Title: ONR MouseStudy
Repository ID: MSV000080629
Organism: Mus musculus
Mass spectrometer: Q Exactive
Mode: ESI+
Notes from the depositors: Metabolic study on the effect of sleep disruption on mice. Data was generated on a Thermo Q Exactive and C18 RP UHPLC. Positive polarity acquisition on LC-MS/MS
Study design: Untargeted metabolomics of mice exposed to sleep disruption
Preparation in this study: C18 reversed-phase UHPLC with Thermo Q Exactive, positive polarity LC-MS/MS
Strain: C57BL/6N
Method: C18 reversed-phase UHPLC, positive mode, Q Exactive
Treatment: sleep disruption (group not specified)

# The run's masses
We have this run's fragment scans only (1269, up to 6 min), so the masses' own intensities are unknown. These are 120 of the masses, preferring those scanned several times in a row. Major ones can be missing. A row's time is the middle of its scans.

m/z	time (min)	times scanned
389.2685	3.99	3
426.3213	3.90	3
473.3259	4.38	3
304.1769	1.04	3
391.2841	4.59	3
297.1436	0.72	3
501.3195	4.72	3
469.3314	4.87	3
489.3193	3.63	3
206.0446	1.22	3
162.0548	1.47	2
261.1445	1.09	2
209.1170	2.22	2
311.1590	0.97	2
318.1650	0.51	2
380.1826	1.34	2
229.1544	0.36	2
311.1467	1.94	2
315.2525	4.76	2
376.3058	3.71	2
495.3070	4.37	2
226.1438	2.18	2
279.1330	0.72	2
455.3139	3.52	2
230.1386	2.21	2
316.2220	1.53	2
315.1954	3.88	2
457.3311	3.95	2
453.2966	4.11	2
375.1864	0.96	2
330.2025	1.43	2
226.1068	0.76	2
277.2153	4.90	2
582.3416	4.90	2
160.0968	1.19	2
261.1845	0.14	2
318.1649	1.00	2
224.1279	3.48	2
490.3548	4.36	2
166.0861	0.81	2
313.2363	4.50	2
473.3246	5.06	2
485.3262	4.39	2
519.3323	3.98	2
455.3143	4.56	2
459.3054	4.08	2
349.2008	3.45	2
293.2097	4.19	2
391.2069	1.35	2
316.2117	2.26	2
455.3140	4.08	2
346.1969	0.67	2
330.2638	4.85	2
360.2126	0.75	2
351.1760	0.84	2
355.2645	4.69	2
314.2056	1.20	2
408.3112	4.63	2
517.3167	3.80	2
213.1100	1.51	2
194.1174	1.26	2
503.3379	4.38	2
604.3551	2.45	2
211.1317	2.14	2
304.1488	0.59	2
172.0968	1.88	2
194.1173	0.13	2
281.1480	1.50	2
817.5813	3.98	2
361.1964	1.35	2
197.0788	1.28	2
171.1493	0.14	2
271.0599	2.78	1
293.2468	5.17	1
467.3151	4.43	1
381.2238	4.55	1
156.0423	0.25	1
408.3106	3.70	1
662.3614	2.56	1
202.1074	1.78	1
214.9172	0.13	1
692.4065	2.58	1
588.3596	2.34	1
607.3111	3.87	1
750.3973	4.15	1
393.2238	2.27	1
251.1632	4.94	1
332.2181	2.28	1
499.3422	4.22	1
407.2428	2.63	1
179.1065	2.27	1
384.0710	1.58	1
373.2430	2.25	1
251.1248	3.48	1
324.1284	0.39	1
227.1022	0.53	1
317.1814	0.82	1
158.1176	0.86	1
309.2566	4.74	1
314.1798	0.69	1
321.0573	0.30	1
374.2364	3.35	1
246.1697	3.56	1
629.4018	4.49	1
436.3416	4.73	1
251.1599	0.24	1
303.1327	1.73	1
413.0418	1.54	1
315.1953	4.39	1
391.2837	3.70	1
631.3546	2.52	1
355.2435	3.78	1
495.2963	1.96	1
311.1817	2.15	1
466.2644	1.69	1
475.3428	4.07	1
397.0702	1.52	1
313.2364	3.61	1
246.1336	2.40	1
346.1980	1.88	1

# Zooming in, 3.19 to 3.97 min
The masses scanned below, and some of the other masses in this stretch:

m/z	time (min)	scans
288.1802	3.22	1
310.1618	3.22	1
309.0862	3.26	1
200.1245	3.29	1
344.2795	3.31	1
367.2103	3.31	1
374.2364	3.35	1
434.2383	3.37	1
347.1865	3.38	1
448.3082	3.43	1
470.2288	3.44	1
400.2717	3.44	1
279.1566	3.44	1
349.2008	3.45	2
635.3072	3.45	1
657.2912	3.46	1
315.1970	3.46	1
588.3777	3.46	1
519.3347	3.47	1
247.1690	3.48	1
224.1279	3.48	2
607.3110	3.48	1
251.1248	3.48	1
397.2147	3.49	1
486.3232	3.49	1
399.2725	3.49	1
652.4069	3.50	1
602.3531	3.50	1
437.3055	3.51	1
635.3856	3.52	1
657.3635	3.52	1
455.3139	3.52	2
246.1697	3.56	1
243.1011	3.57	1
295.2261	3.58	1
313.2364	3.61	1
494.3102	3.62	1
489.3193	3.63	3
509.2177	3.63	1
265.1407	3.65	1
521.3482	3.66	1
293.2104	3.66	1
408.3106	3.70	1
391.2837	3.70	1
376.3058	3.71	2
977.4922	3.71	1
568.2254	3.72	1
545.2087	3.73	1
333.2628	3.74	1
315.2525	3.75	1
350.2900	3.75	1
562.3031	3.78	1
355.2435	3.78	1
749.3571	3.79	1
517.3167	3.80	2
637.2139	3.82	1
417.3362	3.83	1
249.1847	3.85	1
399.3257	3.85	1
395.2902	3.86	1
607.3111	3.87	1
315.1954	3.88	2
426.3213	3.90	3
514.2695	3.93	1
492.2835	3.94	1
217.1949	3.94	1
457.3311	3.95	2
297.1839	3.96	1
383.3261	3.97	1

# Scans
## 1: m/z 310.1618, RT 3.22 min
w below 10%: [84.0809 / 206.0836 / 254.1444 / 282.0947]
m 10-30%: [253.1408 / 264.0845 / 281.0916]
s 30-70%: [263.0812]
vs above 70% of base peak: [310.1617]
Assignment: Composition C14H25NNaO5+; not identified further. This ion alone may not settle the call.

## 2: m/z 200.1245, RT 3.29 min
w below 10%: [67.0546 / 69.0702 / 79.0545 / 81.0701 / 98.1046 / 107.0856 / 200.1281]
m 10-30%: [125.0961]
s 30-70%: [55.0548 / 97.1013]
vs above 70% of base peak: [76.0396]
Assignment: Fragments with one fitting formula: 76.0396 C2H6NO2+.

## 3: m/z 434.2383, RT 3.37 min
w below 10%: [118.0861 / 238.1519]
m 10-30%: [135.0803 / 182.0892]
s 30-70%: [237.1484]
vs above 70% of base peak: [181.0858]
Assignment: C20H36NO9+; most likely C20H32O9 as [M+NH4]+. No structure assigned.
Peak assignments:
135.0803 C9H11O+
181.0858 C10H13O3+
237.1484 C14H21O3+

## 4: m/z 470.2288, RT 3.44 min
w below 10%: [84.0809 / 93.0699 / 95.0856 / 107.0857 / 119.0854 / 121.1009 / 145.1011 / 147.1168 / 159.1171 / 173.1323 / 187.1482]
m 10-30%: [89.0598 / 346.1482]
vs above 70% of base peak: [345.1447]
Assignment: Fragments with one fitting formula: 173.1323 C13H17+, 159.1171 C12H15+, 147.1168 C11H15+, 145.1011 C11H13+, 121.1009 C9H13+, 119.0854 C9H11+, 107.0857 C8H11+, 95.0856 C7H11+, 93.0699 C7H9+, 89.0598 C4H9O2+, 84.0809 C5H10N+. Ranked ion formulas (unconfirmed): C25H32N3O6+, score 0.22.

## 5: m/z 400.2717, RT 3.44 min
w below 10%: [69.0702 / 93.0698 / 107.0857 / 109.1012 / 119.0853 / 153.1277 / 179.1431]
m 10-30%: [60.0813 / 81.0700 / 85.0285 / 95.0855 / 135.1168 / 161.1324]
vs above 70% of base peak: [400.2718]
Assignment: C21H38NO6+; most likely C21H37NO6 as [M+H]+. No structure assigned.
Peak assignments:
60.0813 C3H10N+
69.0702 C5H9+
81.0700 C6H9+
85.0285 C4H5O2+
93.0698 C7H9+
95.0855 C7H11+
107.0857 C8H11+
109.1012 C8H13+
119.0853 C9H11+
135.1168 C10H15+
153.1277 C10H17O+
161.1324 C12H17+
179.1431 C12H19O+
400.2718 C21H38NO6+ precursor

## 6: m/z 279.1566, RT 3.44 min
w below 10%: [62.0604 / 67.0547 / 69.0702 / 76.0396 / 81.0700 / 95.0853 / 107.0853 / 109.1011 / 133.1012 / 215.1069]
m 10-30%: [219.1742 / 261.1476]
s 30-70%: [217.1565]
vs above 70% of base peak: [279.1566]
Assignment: Best ion formula, uncertain: C14H24NaO4+. This ion alone may not settle the call.
Peak assignments:
67.0547 C5H7+
69.0702 C5H9+
81.0700 C6H9+
95.0853 C7H11+
107.0853 C8H11+
109.1011 C8H13+
133.1012 C10H13+
217.1565 C13H22NaO+ loss of CH2O3
261.1476 C14H22NaO3+ loss of H2O
279.1566 C14H24NaO4+ precursor

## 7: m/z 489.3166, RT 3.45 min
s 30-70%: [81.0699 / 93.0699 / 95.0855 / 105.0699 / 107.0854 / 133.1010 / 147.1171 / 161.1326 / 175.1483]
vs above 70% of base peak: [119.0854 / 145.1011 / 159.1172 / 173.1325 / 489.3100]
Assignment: Fragments with one fitting formula: 173.1325 C13H17+, 161.1326 C12H17+, 159.1172 C12H15+, 147.1171 C11H15+, 145.1011 C11H13+, 133.1010 C10H13+, 119.0854 C9H11+, 107.0854 C8H11+, 105.0699 C8H9+, 95.0855 C7H11+, 93.0699 C7H9+, 81.0699 C6H9+. Ranked ion formulas (unconfirmed): C24H45N2O8+, score 0.26.

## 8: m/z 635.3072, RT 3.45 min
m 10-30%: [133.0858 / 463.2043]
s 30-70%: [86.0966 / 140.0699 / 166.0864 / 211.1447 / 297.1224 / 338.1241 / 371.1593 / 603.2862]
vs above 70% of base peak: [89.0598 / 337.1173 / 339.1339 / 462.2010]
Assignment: C34H43N4O8+; most likely C34H42N4O8 as [M+H]+. No structure assigned. Class: Tetrapyrroles and derivatives.
Peak assignments:
86.0966 C5H12N+
140.0699 C7H10NO2+
166.0864 C9H12NO2+
211.1447 C11H19N2O2+
297.1224 C17H17N2O3+
337.1173 C19H17N2O4+
338.1241 C16H20NO7+
339.1339 C19H19N2O4+
371.1593 C20H23N2O5+
462.2010 C26H28N3O5+
Candidates for C34H42N4O8 [M+H]+, with the chance of each:
CCC1=C(C)C(Cc2[nH]c(C3c4[nH]c(CC5NC(=O)C(C)=C5CCO)c(C)c4C(=O)C3C(=O)OC)c(CCC(=O)O)c2C)NC1=O (in silico), p=0.12
none of these, p=0.88

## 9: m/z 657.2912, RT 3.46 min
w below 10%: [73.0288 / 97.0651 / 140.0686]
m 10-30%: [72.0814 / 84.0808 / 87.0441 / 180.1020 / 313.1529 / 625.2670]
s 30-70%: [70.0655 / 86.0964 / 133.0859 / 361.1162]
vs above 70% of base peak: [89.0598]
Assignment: Appears at about the same time as scan 8, and together they fit one molecule, C34H42N4O8, as [M+H]+ there and [M+Na]+ here. That would make the ion C34H42N4NaO8+.
Peak assignments:
70.0655 C4H8N+
72.0814 C4H10N+
73.0288 C3H5O2+
84.0808 C5H10N+
86.0964 C5H12N+
87.0441 C4H7O2+
97.0651 C6H9O+
140.0686 C5H11NNaO2+
180.1020 C10H14NO2+

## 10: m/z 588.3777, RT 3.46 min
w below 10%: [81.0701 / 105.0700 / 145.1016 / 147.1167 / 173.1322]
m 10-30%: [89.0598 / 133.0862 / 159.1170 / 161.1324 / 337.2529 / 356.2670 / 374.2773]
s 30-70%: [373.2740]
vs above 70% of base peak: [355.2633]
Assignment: C30H54NO10+; most likely C30H50O10 as [M+NH4]+. No structure assigned. Much of the strong signal is not assigned to this ion.

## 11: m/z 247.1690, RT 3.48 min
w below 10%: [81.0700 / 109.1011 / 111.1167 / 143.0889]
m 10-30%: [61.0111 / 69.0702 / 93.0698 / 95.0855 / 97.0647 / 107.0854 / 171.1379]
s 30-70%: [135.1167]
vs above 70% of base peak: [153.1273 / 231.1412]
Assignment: Composition C16H23O2+; not identified further.
Peak assignments:
69.0702 C5H9+
81.0700 C6H9+
93.0698 C7H9+
95.0855 C7H11+
97.0647 C6H9O+
107.0854 C8H11+
109.1011 C8H13+
111.1167 C8H15+
135.1167 C10H15+
153.1273 C10H17O+ loss of C6H6O
171.1379 C10H19O2+ loss of C6H4
Candidates, with the chance of each:
10-phenoxydecanoic acid, O=C(O)CCCCCCCCCOc1ccccc1 as [M+H-H2O]+, p=0.06
C=CCCCCCCCC(=O)Oc1ccccc1 as [M+H]+ (in silico), p=0.05
none of these, p=0.89

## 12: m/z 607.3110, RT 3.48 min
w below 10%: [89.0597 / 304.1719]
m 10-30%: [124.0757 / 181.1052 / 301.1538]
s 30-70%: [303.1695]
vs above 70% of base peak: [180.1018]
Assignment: Best ion formula, uncertain: C30H48NaO11+. This ion alone may not settle the call. Much of the strong signal is not assigned to this ion.

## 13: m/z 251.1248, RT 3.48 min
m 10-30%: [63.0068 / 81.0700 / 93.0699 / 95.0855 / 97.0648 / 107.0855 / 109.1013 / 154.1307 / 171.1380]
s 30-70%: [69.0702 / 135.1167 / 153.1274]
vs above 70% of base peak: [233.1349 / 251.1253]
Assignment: C12H20NaO4+; most likely C12H20O4 as [M+Na]+. No structure assigned. A better scan would help confirm this.
Peak assignments:
63.0068 CH3O3+
69.0702 C5H9+
81.0700 C6H9+
93.0699 C7H9+
95.0855 C7H11+
97.0648 C6H9O+
107.0855 C8H11+
109.1013 C8H13+
135.1167 C10H15+
153.1274 C10H17O+ loss of C2H3NaO3
171.1380 C10H19O2+ loss of C2HNaO2
251.1253 C12H20NaO4+ precursor

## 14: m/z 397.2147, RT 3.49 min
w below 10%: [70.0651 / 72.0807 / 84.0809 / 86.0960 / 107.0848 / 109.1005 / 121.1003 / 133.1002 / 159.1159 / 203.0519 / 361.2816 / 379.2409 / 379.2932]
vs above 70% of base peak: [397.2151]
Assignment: Fragments with one fitting formula: 159.1159 C12H15+, 133.1002 C10H13+, 121.1003 C9H13+, 109.1005 C8H13+, 107.0848 C8H11+, 86.0960 C5H12N+, 84.0809 C5H10N+, 72.0807 C4H10N+, 70.0651 C4H8N+.

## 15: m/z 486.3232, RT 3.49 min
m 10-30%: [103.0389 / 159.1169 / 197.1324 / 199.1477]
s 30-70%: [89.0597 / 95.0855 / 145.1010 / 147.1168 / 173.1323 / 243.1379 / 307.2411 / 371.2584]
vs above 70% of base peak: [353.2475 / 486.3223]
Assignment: Best ion formula, uncertain: C29H44NO5+.
Peak assignments:
95.0855 C7H11+
103.0389 C4H7O3+
145.1010 C11H13+
147.1168 C11H15+
159.1169 C12H15+
173.1323 C13H17+
197.1324 C15H17+
199.1477 C15H19+
243.1379 C16H19O2+
307.2411 C23H31+
353.2475 C24H33O2+
371.2584 C24H35O3+
486.3223 C29H44NO5+ precursor

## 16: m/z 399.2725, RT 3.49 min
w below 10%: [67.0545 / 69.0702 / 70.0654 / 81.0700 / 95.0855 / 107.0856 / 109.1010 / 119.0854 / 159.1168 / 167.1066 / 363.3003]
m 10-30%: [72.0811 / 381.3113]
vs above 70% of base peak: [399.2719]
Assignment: Fragments with one fitting formula: 159.1168 C12H15+, 119.0854 C9H11+, 109.1010 C8H13+, 107.0856 C8H11+, 95.0855 C7H11+, 81.0700 C6H9+, 72.0811 C4H10N+, 70.0654 C4H8N+, 69.0702 C5H9+, 67.0545 C5H7+.

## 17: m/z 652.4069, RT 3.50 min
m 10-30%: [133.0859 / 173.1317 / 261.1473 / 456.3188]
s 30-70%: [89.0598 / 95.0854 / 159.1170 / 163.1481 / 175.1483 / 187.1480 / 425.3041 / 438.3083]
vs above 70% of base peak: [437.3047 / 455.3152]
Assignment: Composition C35H58NO10+; not identified further.
Peak assignments:
95.0854 C7H11+
159.1170 C12H15+
163.1481 C12H19+
173.1317 C13H17+
175.1483 C13H19+
187.1480 C14H19+
261.1473 C16H21O3+
425.3041 C28H41O3+
455.3152 C29H43O4+

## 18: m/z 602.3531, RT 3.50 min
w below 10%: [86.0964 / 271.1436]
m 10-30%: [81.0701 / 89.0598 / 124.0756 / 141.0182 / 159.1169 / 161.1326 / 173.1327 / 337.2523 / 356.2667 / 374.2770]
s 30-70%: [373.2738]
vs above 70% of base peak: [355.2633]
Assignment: Composition C30H52NO11+; not identified further.

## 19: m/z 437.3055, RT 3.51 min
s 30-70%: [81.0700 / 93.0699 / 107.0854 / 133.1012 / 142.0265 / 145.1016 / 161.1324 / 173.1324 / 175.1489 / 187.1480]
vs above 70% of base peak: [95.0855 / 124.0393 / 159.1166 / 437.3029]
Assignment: Fragments with one fitting formula: 173.1324 C13H17+, 161.1324 C12H17+, 159.1166 C12H15+, 145.1016 C11H13+, 133.1012 C10H13+, 107.0854 C8H11+, 95.0855 C7H11+, 93.0699 C7H9+, 81.0700 C6H9+.

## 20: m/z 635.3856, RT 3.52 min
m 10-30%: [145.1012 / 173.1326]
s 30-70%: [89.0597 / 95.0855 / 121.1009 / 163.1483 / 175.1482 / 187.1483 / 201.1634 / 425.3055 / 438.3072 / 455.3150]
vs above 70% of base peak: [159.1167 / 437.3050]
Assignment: Fragments with one fitting formula: 173.1326 C13H17+, 163.1483 C12H19+, 159.1167 C12H15+, 145.1012 C11H13+, 121.1009 C9H13+, 95.0855 C7H11+, 89.0597 C4H9O2+.

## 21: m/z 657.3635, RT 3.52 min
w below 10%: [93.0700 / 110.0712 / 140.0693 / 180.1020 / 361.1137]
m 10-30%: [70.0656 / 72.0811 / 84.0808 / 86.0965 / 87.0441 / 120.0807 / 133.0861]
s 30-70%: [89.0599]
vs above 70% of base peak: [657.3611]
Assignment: Fragments with one fitting formula: 133.0861 C6H13O3+, 120.0807 C8H10N+, 93.0700 C7H9+, 89.0599 C4H9O2+, 87.0441 C4H7O2+, 86.0965 C5H12N+, 84.0808 C5H10N+, 72.0811 C4H10N+, 70.0656 C4H8N+.

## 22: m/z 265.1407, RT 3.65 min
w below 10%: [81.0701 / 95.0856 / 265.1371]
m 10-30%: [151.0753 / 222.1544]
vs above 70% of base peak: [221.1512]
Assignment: Precursor loses CO2 to 221.1512. Fragments with one fitting formula: 95.0856 C7H11+, 81.0701 C6H9+.

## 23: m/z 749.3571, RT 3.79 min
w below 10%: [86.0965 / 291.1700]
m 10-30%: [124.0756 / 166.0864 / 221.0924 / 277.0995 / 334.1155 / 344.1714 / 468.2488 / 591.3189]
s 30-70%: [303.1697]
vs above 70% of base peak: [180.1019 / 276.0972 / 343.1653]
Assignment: Fragments with one fitting formula: 86.0965 C5H12N+.

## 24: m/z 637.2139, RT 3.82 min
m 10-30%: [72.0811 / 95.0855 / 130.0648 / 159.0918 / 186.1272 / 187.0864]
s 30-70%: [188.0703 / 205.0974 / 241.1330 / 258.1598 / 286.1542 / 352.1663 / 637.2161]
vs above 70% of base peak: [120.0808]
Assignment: Fragments with one fitting formula: 159.0918 C10H11N2+, 130.0648 C9H8N+, 120.0808 C8H10N+, 95.0855 C7H11+, 72.0811 C4H10N+.

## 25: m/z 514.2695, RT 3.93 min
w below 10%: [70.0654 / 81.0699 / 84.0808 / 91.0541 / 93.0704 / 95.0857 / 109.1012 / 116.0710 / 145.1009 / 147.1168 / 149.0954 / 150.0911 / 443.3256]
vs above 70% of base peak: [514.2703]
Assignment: Fragments with one fitting formula: 147.1168 C11H15+, 145.1009 C11H13+, 116.0710 C5H10NO2+, 109.1012 C8H13+, 95.0857 C7H11+, 93.0704 C7H9+, 91.0541 C7H7+, 84.0808 C5H10N+, 81.0699 C6H9+, 70.0654 C4H8N+.

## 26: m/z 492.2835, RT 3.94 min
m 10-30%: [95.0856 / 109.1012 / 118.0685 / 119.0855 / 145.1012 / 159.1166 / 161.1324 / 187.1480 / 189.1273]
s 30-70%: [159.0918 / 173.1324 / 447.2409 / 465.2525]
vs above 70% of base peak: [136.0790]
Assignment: Fragments with one fitting formula: 173.1324 C13H17+, 161.1324 C12H17+, 159.1166 C12H15+, 159.0918 C10H11N2+, 145.1012 C11H13+, 119.0855 C9H11+, 109.1012 C8H13+, 95.0856 C7H11+.

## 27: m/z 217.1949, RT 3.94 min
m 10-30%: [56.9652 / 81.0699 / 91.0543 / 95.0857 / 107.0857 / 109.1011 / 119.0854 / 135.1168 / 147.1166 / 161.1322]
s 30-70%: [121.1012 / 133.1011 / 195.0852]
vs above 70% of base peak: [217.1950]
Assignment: Composition C16H25+; not identified further.
Peak assignments:
81.0699 C6H9+
91.0543 C7H7+
95.0857 C7H11+
107.0857 C8H11+
109.1011 C8H13+
119.0854 C9H11+ loss of C7H14
121.1012 C9H13+ loss of C7H12
133.1011 C10H13+ loss of C6H12
135.1168 C10H15+ loss of C6H10
147.1166 C11H15+ loss of C5H10
161.1322 C12H17+ loss of C4H8
217.1950 C16H25+ precursor

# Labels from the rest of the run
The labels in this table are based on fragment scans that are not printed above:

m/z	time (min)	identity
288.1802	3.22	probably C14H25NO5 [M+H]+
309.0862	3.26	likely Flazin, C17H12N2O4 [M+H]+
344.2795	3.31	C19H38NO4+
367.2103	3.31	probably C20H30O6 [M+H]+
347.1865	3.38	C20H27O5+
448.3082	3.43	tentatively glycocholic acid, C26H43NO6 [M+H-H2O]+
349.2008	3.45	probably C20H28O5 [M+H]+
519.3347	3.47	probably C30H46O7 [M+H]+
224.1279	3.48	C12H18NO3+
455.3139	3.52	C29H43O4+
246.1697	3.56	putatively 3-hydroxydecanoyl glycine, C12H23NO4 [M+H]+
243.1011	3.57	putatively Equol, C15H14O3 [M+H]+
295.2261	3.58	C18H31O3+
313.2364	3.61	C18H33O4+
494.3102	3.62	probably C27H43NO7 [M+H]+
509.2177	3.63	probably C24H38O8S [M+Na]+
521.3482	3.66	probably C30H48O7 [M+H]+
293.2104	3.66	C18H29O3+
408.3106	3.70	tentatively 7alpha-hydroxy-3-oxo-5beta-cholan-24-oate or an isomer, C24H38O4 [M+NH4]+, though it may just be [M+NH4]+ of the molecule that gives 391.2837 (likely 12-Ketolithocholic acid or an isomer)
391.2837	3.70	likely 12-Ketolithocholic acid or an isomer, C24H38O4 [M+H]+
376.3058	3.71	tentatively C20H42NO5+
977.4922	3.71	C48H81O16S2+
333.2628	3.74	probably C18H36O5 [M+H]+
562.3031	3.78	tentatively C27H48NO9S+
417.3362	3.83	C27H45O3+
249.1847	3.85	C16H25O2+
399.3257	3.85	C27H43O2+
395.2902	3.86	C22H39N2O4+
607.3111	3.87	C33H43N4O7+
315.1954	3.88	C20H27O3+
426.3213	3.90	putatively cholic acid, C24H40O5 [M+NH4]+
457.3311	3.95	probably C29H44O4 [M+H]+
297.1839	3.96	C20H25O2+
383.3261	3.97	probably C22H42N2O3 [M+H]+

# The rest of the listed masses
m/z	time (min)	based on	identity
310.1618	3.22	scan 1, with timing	probably [M+Na]+ of the molecule that gives 288.1802 (C14H25NO5)
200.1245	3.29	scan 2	unknown
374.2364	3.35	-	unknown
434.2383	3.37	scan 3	probably C20H32O9 [M+NH4]+
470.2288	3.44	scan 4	unknown
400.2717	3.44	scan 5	probably C21H37NO6 [M+H]+
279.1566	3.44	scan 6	tentatively C14H24NaO4+
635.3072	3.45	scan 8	probably C34H42N4O8 [M+H]+
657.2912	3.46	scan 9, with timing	probably [M+Na]+ of the molecule that gives 635.3072 (C34H42N4O8)
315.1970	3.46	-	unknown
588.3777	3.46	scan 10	probably C30H50O10 [M+NH4]+ (the spectrum may be mixed)
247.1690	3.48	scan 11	C16H23O2+
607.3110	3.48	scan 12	tentatively C30H48NaO11+ (the spectrum may be mixed)
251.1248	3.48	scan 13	probably C12H20O4 [M+Na]+
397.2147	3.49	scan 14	unknown
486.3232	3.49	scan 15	tentatively C29H44NO5+
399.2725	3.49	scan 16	unknown
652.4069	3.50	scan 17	C35H58NO10+
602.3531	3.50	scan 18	probably C30H52NO11+
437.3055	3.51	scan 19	unknown
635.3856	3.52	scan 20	unknown
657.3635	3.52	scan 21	unknown
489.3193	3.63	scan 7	unknown
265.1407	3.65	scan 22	unknown
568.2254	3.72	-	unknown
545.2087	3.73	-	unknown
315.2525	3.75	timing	probably [M+H-H2O]+ of the molecule that gives 333.2628 (C18H36O5)
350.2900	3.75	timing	probably [M+NH4]+ of the molecule that gives 333.2628 (C18H36O5)
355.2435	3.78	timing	probably [M+Na]+ of the molecule that gives 333.2628 (C18H36O5)
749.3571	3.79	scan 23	unknown
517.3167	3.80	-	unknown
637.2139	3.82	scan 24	unknown
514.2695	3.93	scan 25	unknown
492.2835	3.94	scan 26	unknown
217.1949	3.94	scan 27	C16H25+

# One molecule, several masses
- At 3.22 min, 2 masses probably come from one molecule, C14H25NO5: 288.1802 [M+H]+ and 310.1618 [M+Na]+.
- At 3.45 min, 2 masses probably come from one molecule, C34H42N4O8: 635.3072 [M+H]+ and 657.2912 [M+Na]+.
- At 3.74 min, 4 masses probably come from one molecule, C18H36O5: 333.2628 [M+H]+, 355.2435 [M+Na]+, 350.2900 [M+NH4]+ and 315.2525 [M+H-H2O]+.